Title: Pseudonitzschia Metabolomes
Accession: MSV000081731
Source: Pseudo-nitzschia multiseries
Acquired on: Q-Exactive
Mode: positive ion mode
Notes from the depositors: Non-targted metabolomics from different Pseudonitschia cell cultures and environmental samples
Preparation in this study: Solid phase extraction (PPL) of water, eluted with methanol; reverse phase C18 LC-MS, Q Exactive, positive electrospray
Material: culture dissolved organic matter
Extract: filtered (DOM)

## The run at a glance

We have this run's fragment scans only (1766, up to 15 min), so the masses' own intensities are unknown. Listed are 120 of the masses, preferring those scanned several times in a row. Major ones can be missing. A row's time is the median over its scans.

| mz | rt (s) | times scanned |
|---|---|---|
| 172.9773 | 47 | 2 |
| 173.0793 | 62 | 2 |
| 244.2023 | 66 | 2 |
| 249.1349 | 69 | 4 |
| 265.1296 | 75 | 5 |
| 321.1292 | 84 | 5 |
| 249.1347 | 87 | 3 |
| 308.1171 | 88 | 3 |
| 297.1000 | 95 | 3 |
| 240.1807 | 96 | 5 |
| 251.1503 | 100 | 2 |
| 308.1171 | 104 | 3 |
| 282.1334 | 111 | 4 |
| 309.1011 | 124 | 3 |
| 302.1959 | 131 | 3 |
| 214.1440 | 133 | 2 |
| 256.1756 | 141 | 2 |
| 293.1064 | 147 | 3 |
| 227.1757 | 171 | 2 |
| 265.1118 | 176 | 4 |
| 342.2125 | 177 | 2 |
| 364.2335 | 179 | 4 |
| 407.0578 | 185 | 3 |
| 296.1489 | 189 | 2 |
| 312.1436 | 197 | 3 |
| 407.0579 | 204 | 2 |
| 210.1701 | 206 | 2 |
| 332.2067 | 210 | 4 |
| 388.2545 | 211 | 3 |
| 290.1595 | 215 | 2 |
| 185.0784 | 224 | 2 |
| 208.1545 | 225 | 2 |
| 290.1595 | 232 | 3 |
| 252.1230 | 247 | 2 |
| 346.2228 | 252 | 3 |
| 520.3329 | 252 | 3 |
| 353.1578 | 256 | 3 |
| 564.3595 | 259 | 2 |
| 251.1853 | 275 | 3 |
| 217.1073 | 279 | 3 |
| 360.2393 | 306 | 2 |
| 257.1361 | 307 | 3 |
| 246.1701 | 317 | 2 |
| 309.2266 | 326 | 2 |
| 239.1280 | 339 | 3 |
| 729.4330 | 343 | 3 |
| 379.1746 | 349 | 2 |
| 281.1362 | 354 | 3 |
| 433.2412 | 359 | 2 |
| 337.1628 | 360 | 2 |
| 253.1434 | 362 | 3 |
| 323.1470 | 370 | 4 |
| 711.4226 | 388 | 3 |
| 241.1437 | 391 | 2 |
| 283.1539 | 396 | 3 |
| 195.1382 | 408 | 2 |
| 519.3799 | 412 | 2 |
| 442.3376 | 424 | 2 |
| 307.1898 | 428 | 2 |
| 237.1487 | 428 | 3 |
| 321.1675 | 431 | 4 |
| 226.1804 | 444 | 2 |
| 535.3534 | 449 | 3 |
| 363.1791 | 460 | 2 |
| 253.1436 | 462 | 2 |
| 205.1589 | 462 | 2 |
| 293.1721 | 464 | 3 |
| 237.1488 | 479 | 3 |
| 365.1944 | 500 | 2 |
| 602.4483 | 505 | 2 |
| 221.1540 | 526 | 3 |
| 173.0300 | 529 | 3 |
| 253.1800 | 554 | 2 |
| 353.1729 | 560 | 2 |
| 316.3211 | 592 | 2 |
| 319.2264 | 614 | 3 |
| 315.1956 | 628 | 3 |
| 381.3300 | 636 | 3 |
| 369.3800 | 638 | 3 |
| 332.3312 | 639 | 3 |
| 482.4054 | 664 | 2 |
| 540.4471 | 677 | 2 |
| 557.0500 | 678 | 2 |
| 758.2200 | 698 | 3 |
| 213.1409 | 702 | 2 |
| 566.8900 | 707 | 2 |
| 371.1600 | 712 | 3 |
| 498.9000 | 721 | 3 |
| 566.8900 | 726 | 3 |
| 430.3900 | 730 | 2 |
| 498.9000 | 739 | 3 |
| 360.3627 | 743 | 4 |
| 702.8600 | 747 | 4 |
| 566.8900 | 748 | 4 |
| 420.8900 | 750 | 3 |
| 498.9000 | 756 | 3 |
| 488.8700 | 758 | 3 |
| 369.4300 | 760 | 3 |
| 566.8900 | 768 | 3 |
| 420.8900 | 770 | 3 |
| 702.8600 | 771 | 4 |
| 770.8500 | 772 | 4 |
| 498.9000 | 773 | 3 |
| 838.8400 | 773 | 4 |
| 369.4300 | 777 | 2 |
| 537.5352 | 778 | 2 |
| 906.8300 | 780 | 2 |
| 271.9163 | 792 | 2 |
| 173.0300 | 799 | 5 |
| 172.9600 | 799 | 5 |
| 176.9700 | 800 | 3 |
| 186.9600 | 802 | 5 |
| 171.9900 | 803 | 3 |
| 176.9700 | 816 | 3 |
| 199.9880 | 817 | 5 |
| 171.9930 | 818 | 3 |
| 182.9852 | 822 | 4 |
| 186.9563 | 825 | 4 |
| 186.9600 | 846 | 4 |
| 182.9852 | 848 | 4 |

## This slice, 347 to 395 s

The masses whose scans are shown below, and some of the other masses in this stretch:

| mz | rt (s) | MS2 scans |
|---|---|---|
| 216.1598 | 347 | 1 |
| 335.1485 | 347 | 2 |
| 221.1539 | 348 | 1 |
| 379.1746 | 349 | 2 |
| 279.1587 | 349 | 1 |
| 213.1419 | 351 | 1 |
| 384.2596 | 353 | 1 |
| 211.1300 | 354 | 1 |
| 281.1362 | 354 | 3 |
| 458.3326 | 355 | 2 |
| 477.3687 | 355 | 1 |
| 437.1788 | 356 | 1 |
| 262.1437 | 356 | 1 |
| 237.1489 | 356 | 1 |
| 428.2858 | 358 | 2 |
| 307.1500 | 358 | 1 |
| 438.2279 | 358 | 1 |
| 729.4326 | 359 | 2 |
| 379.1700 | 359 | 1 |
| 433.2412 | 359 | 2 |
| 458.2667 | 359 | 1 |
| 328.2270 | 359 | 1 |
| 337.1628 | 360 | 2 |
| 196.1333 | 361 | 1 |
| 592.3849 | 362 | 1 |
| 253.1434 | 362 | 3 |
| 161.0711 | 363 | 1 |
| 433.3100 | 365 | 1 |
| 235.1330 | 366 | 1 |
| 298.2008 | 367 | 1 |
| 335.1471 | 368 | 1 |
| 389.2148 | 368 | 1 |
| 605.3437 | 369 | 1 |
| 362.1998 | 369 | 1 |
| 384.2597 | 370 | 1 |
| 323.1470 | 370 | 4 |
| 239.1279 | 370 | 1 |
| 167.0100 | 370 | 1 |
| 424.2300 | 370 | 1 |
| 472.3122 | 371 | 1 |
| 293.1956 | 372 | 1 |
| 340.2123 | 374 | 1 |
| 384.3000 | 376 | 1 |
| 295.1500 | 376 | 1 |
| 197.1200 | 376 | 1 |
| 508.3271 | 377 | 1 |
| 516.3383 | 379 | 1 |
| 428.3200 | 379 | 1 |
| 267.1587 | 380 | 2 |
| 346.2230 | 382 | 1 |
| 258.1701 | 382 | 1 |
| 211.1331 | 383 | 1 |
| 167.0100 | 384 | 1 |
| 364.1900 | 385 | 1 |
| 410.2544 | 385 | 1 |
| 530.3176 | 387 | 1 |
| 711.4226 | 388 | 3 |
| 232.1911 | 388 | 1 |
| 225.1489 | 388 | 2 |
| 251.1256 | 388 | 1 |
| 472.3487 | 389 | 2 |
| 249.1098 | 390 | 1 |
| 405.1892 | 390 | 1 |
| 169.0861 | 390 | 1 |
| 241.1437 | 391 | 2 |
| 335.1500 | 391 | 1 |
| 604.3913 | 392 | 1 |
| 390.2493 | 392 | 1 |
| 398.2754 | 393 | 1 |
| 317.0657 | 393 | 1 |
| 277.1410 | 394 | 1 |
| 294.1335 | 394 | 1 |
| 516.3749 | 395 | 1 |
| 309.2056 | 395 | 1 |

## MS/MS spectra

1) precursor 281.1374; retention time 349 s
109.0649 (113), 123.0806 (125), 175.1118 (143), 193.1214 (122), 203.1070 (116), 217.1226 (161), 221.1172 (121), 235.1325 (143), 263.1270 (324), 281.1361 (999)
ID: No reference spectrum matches. Formula: undetermined. Precursor loses H2O to 263.1270, CH2O2 to 235.1325, C2H4O2 to 221.1172, CH2O2 + H2O to 217.1226. By mass alone: 123.0806 C8H11O+, 109.0649 C7H9O+.

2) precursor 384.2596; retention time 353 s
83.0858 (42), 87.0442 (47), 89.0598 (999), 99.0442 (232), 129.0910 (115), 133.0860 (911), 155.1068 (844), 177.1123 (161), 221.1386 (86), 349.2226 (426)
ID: C17H38NO8+; most likely C17H34O8 as [M+NH4]+. No structure assigned. (p = 0.99).
Assigned peaks: 349.2226 = C17H33O7+ (loss of H2O + NH3) | 221.1386 = C10H21O5+ (loss of C7H17NO3) | 177.1123 = C8H17O4+ | 155.1068 = C9H15O2+ | 133.0860 = C6H13O3+ | 129.0910 = C7H13O2+ | 99.0442 = C5H7O2+ | 89.0598 = C4H9O2+ | 87.0442 = C4H7O2+ | 83.0858 = C6H11+

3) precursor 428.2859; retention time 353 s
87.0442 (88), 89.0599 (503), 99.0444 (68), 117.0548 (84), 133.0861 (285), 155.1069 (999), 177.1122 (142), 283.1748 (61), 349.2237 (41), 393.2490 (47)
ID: C19H42NO9+; most likely C19H38O9 as [M+NH4]+. No structure assigned. (p = 0.95).
Assigned peaks: 393.2490 = C19H37O8+ (loss of H2O + NH3) | 349.2237 = C17H33O7+ | 283.1748 = C12H27O7+ (loss of C7H15NO2) | 177.1122 = C8H17O4+ | 155.1069 = C9H15O2+ | 133.0861 = C6H13O3+ | 117.0548 = C5H9O3+ | 99.0444 = C5H7O2+ | 89.0599 = C4H9O2+ | 87.0442 = C4H7O2+

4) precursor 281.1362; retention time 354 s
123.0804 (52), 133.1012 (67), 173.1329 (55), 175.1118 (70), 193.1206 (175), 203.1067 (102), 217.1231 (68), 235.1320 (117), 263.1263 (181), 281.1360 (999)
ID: C13H22NaO5+; most likely C13H22O5 as [M+Na]+. No structure assigned. (p = 0.82).
Assigned peaks: 281.1360 = C13H22NaO5+ precursor | 263.1263 = C13H20NaO4+ (loss of H2O) | 203.1067 = C13H15O2+ | 193.1206 = C10H18NaO2+ (loss of C3H4O3) | 175.1118 = C12H15O+ | 133.1012 = C10H13+ | 123.0804 = C8H11O+ (loss of C5H11NaO4)

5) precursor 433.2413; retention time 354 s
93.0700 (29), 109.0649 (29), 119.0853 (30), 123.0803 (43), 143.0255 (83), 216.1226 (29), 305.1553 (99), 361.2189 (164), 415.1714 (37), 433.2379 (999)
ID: Appears at about the same time as scan 3, and together they fit one molecule, C19H38O9, as [M+NH4]+ there and [M+Na]+ here. Without that clue: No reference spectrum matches. Formula: undetermined. By mass alone: 123.0803 C8H11O+, 119.0853 C9H11+, 109.0649 C7H9O+, 93.0700 C7H9+.

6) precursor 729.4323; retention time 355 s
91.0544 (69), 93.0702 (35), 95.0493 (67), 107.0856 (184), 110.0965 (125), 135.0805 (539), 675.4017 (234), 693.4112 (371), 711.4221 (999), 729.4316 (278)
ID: C40H61N2O10+; most likely C40H60N2O10 as [M+H]+. No structure assigned. This scan alone may not settle the call. (p = 0.71).
Assigned peaks: 729.4316 = C40H61N2O10+ precursor | 711.4221 = C40H59N2O9+ (loss of H2O) | 693.4112 = C40H57N2O8+ (loss of 2 H2O) | 675.4017 = C40H55N2O7+ (loss of 3 H2O) | 135.0805 = C9H11O+ | 110.0965 = C7H12N+ | 107.0856 = C8H11+ | 95.0493 = C6H7O+ | 91.0544 = C7H7+

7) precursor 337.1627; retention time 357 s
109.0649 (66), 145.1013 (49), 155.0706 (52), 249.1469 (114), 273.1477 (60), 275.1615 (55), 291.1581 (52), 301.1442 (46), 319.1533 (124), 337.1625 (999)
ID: C16H26NaO6+; most likely C16H26O6 as [M+Na]+. No structure assigned. This scan alone may not settle the call. (p = 0.72).
Assigned peaks: 337.1625 = C16H26NaO6+ precursor | 291.1581 = C15H24NaO4+ (loss of CH2O2) | 275.1615 = C15H24NaO3+ (loss of CH2O3) | 249.1469 = C13H22NaO3+ (loss of C3H4O3) | 155.0706 = C8H11O3+ (loss of C8H15NaO3) | 145.1013 = C11H13+ | 109.0649 = C7H9O+

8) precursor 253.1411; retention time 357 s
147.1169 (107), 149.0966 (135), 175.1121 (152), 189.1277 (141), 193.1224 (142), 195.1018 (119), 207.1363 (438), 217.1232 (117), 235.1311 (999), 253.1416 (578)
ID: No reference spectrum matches. Candidate ion formulas, none certain: C12H22NaO4+ 0.56. If right, neutral C12H22O4, [M+Na]+. Under C12H22NaO4+: fragment formulas: 235.1311 C12H20NaO3+, 207.1363 C11H20NaO2+, 193.1224 C12H17O2+, 175.1121 C12H15O+, 149.0966 C10H13O+, 147.1169 C11H15+. Precursor loses H2O to 235.1311, CH2O2 to 207.1363.

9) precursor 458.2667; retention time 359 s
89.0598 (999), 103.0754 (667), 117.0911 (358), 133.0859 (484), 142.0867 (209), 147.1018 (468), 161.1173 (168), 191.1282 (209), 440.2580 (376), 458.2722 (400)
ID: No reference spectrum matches. Candidate ion formulas, none certain: C23H41NO6P+ 0.83; C25H36N3O5+ 0.11. If right, neutral C23H40NO6P, [M+H]+. Under C23H41NO6P+: fragments: 440.2580 C23H39NO5P+, 161.1173 C8H17O3+, 147.1018 C7H15O3+, 142.0867 C7H12NO2+, 117.0911 C6H13O2+, 103.0754 C5H11O2+.

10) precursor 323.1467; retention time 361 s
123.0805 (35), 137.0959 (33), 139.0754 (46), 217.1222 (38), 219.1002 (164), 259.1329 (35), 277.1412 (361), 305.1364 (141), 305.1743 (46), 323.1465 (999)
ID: Tentative composition C15H24NaO6+. This scan alone may not settle the call. (p = 0.82).
Assigned peaks: 323.1465 = C15H24NaO6+ precursor | 305.1364 = C15H22NaO5+ (loss of H2O) | 277.1412 = C14H22NaO4+ (loss of CH2O2) | 219.1002 = C11H16NaO3+ (loss of C4H8O3) | 217.1222 = C14H17O2+ | 139.0754 = C8H11O2+ (loss of C7H13NaO4) | 137.0959 = C9H13O+ (loss of C6H11NaO5) | 123.0805 = C8H11O+

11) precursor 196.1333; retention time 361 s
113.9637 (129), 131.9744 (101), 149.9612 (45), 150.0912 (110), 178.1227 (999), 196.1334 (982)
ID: Composition C11H18NO2+; not identified further. (p = 1.00).
Assigned peaks: 196.1334 = C11H18NO2+ precursor | 178.1227 = C11H16NO+ (loss of H2O) | 150.0912 = C9H12NO+ (loss of C2H6O)

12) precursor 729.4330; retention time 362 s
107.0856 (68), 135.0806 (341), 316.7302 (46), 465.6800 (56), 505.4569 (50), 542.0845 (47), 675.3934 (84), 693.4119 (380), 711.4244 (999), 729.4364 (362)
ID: Tentative composition C40H61N2O10+. This scan alone may not settle the call. (p = 0.74).
Assigned peaks: 729.4364 = C40H61N2O10+ precursor | 711.4244 = C40H59N2O9+ (loss of H2O) | 693.4119 = C40H57N2O8+ (loss of 2 H2O) | 135.0806 = C9H11O+ | 107.0856 = C8H11+

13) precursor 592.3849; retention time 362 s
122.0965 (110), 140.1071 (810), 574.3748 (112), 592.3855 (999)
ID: Composition C33H54NO8+; not identified further. (p = 0.91).
Assigned peaks: 592.3855 = C33H54NO8+ precursor | 574.3748 = C33H52NO7+ (loss of H2O) | 140.1071 = C8H14NO+ | 122.0965 = C8H12N+

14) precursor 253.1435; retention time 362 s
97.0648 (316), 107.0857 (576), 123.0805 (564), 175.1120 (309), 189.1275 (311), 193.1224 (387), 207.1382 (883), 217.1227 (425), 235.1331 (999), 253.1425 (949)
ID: C14H21O4+; most likely C14H20O4 as [M+H]+. No structure assigned. (p = 0.73).
Assigned peaks: 253.1425 = C14H21O4+ precursor | 235.1331 = C14H19O3+ (loss of H2O) | 217.1227 = C14H17O2+ (loss of 2 H2O) | 207.1382 = C13H19O2+ (loss of CH2O2) | 193.1224 = C12H17O2+ (loss of C2H4O2) | 189.1275 = C13H17O+ (loss of CH2O2 + H2O) | 175.1120 = C12H15O+ (loss of C2H6O3) | 123.0805 = C8H11O+ (loss of C6H10O3) | 107.0857 = C8H11+ (loss of C6H10O4) | 97.0648 = C6H9O+ (loss of C8H12O3)

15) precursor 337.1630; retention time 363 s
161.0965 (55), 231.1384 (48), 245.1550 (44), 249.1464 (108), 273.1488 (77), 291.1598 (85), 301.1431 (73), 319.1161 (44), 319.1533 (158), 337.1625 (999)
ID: C16H26NaO6+; most likely C16H26O6 as [M+Na]+. No structure assigned. This scan alone may not settle the call. (p = 0.71).
Assigned peaks: 337.1625 = C16H26NaO6+ precursor | 249.1464 = C13H22NaO3+ (loss of C3H4O3) | 231.1384 = C15H19O2+ | 161.0965 = C11H13O+

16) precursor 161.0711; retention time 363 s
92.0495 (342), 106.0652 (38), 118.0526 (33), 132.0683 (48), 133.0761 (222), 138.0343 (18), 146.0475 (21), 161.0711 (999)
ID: C9H9N2O+; most likely C9H8N2O as [M+H]+. No structure assigned. (p = 0.95).
Assigned peaks: 161.0711 = C9H9N2O+ precursor | 133.0761 = C8H9N2+ (loss of CO) | 132.0683 = C8H8N2+• | 106.0652 = C7H8N+ (loss of C2HNO) | 92.0495 = C6H6N+ (loss of C3H3NO)

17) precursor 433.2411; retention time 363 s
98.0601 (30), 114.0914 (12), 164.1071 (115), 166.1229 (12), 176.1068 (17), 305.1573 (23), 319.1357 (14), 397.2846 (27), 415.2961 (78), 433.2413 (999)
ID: Comes out with scan 3, and together they fit one molecule, C19H38O9, as [M+NH4]+ there and [M+Na]+ here. So this ion is probably C19H38NaO9+.

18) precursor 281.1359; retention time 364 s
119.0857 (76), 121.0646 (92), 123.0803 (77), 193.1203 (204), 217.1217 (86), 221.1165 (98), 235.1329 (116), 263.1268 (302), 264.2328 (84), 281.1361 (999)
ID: Tentative composition C13H22NaO5+. (p = 0.58).
Assigned peaks: 281.1361 = C13H22NaO5+ precursor | 221.1165 = C13H17O3+ | 193.1203 = C10H18NaO2+ (loss of C3H4O3) | 123.0803 = C8H11O+ (loss of C5H11NaO4) | 121.0646 = C8H9O+ | 119.0857 = C9H11+

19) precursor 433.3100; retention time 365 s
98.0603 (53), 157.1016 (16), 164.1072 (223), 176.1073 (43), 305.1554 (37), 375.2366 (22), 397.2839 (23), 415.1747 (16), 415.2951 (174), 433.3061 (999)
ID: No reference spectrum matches. Formula: undetermined. By mass alone: 164.1072 C10H14NO+, 157.1016 C12H13+, 98.0603 C5H8NO+.

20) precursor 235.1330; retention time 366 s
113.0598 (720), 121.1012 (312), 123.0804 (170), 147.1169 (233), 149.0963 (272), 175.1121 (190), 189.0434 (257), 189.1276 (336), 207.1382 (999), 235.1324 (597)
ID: Elutes with scan 14, and together they fit one molecule, C14H20O4, as [M+H]+ there and [M+H-H2O]+ here. So this ion is probably C14H19O3+.
Assigned peaks: 235.1324 = C14H19O3+ precursor | 207.1382 = C13H19O2+ (loss of CO) | 189.1276 = C13H17O+ (loss of CH2O2) | 175.1121 = C12H15O+ (loss of C2H4O2) | 149.0963 = C10H13O+ (loss of C4H6O2) | 147.1169 = C11H15+ (loss of C3H4O3) | 123.0804 = C8H11O+ (loss of C6H8O2) | 121.1012 = C9H13+ (loss of C5H6O3) | 113.0598 = C6H9O2+ (loss of C8H10O)

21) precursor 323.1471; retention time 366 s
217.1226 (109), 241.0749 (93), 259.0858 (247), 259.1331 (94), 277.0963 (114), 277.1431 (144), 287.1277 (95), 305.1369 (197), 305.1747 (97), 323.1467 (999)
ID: Tentative composition C15H24NaO6+. This scan alone may not settle the call. (p = 0.82).
Assigned peaks: 323.1467 = C15H24NaO6+ precursor | 305.1369 = C15H22NaO5+ (loss of H2O) | 217.1226 = C14H17O2+

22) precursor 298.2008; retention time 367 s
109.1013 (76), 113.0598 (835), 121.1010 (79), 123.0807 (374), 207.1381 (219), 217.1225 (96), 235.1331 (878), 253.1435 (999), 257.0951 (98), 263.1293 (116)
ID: Tentative composition C16H28NO4+. (p = 0.69).
Assigned peaks: 253.1435 = C14H21O4+ (loss of C2H7N) | 235.1331 = C14H19O3+ | 217.1225 = C14H17O2+ | 207.1381 = C13H19O2+ (loss of C3H9NO2) | 123.0807 = C8H11O+ (loss of C8H17NO3) | 121.1010 = C9H13+ (loss of C7H15NO4) | 113.0598 = C6H9O2+ (loss of C10H19NO2) | 109.1013 = C8H13+ (loss of C8H15NO4)

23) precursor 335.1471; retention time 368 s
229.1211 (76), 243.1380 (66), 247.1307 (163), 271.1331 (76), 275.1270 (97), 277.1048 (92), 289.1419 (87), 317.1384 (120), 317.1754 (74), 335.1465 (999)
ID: C16H24NaO6+; most likely C16H24O6 as [M+Na]+. No structure assigned. (p = 0.89).
Assigned peaks: 335.1465 = C16H24NaO6+ precursor | 289.1419 = C15H22NaO4+ (loss of CH2O2) | 277.1048 = C13H18NaO5+ (loss of C3H6O) | 247.1307 = C13H20NaO3+ (loss of C3H4O3) | 243.1380 = C16H19O2+ | 229.1211 = C13H18NaO2+ (loss of C3H6O4)

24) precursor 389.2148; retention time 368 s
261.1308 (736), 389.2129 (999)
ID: C17H34NaO8+; most likely C17H34O8 as [M+Na]+. No structure assigned. This ion alone may not settle the call. (p = 0.73).
Assigned peaks: 389.2129 = C17H34NaO8+ precursor | 261.1308 = C10H22NaO6+ (loss of C7H12O2)

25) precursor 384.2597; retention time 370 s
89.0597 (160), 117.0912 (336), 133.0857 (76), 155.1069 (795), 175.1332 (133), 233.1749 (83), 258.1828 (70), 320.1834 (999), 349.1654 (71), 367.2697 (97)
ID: Elutes with scan 24, and together they fit one molecule, C17H34O8, as [M+Na]+ there and [M+NH4]+ here. So this ion is probably C17H38NO8+.
Assigned peaks: 233.1749 = C12H25O4+ (loss of C5H13NO4) | 175.1332 = C9H19O3+ | 155.1069 = C9H15O2+ | 133.0857 = C6H13O3+ | 117.0912 = C6H13O2+ | 89.0597 = C4H9O2+

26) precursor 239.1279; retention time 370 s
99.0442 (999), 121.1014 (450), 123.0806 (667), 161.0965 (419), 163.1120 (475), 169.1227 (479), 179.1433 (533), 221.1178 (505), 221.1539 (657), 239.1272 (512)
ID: Composition C13H19O4+; not identified further. (p = 1.00).
Assigned peaks: 239.1272 = C13H19O4+ precursor | 221.1178 = C13H17O3+ (loss of H2O) | 169.1227 = C10H17O2+ (loss of C3H2O2) | 163.1120 = C11H15O+ (loss of C2H4O3) | 161.0965 = C11H13O+ (loss of C2H6O3) | 123.0806 = C8H11O+ (loss of C5H8O3) | 121.1014 = C9H13+ (loss of C4H6O4) | 99.0442 = C5H7O2+ (loss of C8H12O2)

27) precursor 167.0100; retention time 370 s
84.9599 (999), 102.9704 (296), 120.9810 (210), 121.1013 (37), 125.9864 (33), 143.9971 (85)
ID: Likely calcium adduct ion: CaC3H8N2O2Na+. (p = 0.86)

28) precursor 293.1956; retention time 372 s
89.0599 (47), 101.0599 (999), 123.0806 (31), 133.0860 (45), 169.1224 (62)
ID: C14H29O6+; most likely C14H28O6 as [M+H]+. No structure assigned. (p = 0.94).
Assigned peaks: 133.0860 = C6H13O3+ (loss of C8H16O3) | 101.0599 = C5H9O2+ (loss of C9H20O4) | 89.0599 = C4H9O2+
Candidates for C14H28O6 [M+H]+, with the chance of each: CCC(=O)OCCOCCOCCOCCOC(C)C (in silico) 0.05 | CC(=O)OCC(C)OCC(C)OCC(C)OCC(C)O (in silico) 0.04 | CC(=O)OC(C)COC(C)COC(C)COC(C)CO (in silico) 0.03 | something else 0.88

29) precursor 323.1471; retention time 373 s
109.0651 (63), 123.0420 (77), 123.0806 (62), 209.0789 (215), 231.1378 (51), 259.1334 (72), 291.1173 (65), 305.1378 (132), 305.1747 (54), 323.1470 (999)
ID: C15H24NaO6+; most likely C15H24O6 as [M+Na]+. No structure assigned. (p = 0.75).
Assigned peaks: 323.1470 = C15H24NaO6+ precursor | 231.1378 = C15H19O2+ | 209.0789 = C9H14NaO4+ (loss of C6H10O2) | 123.0806 = C8H11O+ | 123.0420 = C5H8NaO2+ | 109.0651 = C7H9O+

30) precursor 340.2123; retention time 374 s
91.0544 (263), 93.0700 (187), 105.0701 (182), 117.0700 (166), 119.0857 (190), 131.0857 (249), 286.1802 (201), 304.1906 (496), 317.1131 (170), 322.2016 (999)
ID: Composition C18H30NO5+; not identified further. (p = 1.00).
Assigned peaks: 322.2016 = C18H28NO4+ (loss of H2O) | 304.1906 = C18H26NO3+ (loss of 2 H2O) | 286.1802 = C18H24NO2+ (loss of 3 H2O) | 131.0857 = C10H11+ | 119.0857 = C9H11+ | 117.0700 = C9H9+ | 105.0701 = C8H9+ | 93.0700 = C7H9+ | 91.0544 = C7H7+

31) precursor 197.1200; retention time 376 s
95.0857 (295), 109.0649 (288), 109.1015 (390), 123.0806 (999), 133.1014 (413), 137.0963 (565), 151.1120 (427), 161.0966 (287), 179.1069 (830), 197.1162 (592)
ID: Composition C11H17O3+; not identified further. (p = 0.92).
Assigned peaks: 197.1162 = C11H17O3+ precursor | 179.1069 = C11H15O2+ (loss of H2O) | 161.0966 = C11H13O+ (loss of 2 H2O) | 151.1120 = C10H15O+ (loss of CH2O2) | 137.0963 = C9H13O+ (loss of C2H4O2) | 133.1014 = C10H13+ (loss of CH2O2 + H2O) | 123.0806 = C8H11O+ (loss of C3H6O2) | 109.1015 = C8H13+ (loss of C3H4O3) | 109.0649 = C7H9O+ (loss of C4H8O2) | 95.0857 = C7H11+ (loss of C4H6O3)

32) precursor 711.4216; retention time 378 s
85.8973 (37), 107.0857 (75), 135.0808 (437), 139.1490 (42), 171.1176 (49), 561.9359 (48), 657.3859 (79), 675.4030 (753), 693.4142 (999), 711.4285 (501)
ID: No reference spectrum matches. Candidate ion formulas, none certain: C40H59N2O9+ 0.57; C43H60NaO7+ 0.42. If right, neutral C40H58N2O9, [M+H]+. Under C40H59N2O9+: fragments: 693.4142 C40H57N2O8+, 675.4030 C40H55N2O7+, 171.1176 C13H15+, 139.1490 C10H19+, 135.0808 C9H11O+, 107.0857 C8H11+.

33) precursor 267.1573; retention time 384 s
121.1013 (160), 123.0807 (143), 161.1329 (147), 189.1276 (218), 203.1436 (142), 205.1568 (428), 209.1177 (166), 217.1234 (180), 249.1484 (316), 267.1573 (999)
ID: Tentative composition C13H24NaO4+. The call may need more than this one scan. (p = 0.62).
Assigned peaks: 267.1573 = C13H24NaO4+ precursor | 205.1568 = C12H22NaO+ (loss of CH2O3) | 189.1276 = C13H17O+ | 161.1329 = C12H17+ | 123.0807 = C8H11O+ | 121.1013 = C9H13+
Candidates for C13H24O4 [M+Na]+, with the chance of each: Brassylic acid, O=C(O)CCCCCCCCCCCC(=O)O 0.19 | CC(C)C(O)C1(C)CCC(C(=O)O)C(C)(C)O1 0.03 | something else 0.78

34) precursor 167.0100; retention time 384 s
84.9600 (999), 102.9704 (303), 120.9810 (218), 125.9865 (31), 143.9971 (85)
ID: Likely calcium adduct ion: CaC3H8N2O2Na+. (p = 0.86)

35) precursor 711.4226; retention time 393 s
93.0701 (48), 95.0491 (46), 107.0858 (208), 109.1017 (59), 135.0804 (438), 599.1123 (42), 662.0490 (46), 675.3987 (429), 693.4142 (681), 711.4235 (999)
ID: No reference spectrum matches. Formula: undetermined. By mass alone: 135.0804 C9H11O+, 109.1017 C8H13+, 107.0858 C8H11+, 95.0491 C6H7O+, 93.0701 C7H9+.

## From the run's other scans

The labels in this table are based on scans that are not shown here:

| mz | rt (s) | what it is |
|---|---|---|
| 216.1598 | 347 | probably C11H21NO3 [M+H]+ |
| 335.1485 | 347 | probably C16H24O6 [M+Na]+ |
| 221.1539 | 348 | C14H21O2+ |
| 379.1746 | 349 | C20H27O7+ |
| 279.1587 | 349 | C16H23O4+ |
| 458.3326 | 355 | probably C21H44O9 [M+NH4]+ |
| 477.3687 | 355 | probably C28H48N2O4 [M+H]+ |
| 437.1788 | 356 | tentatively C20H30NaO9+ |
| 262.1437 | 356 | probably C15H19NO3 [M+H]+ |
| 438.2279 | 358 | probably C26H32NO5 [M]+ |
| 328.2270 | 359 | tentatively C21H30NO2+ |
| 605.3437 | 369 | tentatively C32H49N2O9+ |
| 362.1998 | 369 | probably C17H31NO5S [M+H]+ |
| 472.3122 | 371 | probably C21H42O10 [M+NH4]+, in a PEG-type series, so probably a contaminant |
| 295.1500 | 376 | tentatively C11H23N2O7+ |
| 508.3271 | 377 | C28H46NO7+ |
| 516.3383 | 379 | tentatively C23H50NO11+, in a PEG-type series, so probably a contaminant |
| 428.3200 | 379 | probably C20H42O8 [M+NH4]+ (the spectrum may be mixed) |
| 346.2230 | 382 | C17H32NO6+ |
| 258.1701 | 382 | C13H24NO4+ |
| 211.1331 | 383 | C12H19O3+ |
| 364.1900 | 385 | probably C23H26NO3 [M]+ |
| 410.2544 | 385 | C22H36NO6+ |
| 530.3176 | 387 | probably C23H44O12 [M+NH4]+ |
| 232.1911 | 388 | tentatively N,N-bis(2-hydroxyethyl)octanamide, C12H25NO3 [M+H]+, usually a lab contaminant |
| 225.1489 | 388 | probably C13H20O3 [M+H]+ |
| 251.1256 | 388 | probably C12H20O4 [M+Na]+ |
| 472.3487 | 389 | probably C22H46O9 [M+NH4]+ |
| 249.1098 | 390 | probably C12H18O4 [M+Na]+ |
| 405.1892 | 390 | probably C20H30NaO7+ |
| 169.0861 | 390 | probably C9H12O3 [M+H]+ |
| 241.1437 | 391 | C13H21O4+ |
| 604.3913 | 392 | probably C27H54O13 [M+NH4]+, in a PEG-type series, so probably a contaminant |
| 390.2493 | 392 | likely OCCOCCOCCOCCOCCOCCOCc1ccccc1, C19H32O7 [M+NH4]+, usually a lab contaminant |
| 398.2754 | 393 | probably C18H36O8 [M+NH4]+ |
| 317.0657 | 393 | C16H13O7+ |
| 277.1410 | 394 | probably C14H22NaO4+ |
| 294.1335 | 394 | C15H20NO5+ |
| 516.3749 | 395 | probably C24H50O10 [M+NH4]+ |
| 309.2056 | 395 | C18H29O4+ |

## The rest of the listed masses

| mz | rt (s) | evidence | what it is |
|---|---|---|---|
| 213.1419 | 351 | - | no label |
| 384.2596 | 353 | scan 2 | probably C17H34O8 [M+NH4]+, in a PEG-type series, so probably a contaminant |
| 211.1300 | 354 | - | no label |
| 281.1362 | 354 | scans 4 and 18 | probably C13H22O5 [M+Na]+ |
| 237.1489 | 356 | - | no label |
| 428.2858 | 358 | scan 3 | probably C19H38O9 [M+NH4]+, in a PEG-type series, so probably a contaminant |
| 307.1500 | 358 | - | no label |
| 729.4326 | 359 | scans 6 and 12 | probably C40H60N2O10 [M+H]+ |
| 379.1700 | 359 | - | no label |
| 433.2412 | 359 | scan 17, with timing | probably [M+Na]+ of the molecule that gives 428.2858 (C19H38O9), in a PEG-type series, so probably a contaminant |
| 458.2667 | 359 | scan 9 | no label |
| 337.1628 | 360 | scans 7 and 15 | probably C16H26O6 [M+Na]+ |
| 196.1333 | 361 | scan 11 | C11H18NO2+ |
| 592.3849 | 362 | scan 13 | C33H54NO8+ |
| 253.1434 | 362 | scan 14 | probably C14H20O4 [M+H]+ |
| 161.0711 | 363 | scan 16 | probably C9H8N2O [M+H]+ |
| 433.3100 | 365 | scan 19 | no label |
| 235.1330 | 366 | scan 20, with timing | probably [M+H-H2O]+ of the molecule that gives 253.1434 (C14H20O4) |
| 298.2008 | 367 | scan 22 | tentatively C16H28NO4+ |
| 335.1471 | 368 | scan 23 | probably C16H24O6 [M+Na]+ |
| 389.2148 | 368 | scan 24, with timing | probably [M+Na]+ of the molecule that gives 384.2597 (C17H34O8), in a PEG-type series, so probably a contaminant |
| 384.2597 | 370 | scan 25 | probably C17H34O8 [M+NH4]+, in a PEG-type series, so probably a contaminant |
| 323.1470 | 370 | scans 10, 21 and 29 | probably C15H24O6 [M+Na]+ |
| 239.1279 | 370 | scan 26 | C13H19O4+ |
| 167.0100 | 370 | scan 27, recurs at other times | probably a calcium adduct ion (perhaps background, or a peak's tail) |
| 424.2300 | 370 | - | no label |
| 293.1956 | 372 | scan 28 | probably C14H28O6 [M+H]+ |
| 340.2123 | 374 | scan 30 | C18H30NO5+ |
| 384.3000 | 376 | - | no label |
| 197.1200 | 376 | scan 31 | C11H17O3+ |
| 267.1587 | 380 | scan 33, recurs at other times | tentatively C13H24NaO4+ (perhaps background, or a peak's tail) |
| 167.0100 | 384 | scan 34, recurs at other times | probably a calcium adduct ion (perhaps background, or a peak's tail) |
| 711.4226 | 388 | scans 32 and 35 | no label |
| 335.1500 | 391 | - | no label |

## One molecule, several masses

- At 358 s, 2 masses probably come from one molecule, C19H38O9, in a PEG-type series, so probably a contaminant: 428.2858 [M+NH4]+ and 433.2412 [M+Na]+.
- At 362 s, 2 masses probably come from one molecule, C14H20O4: 253.1434 [M+H]+ and 235.1330 [M+H-H2O]+.
- At 370 s, 2 masses probably come from one molecule, C17H34O8, in a PEG-type series, so probably a contaminant: 384.2597 [M+NH4]+ and 389.2148 [M+Na]+.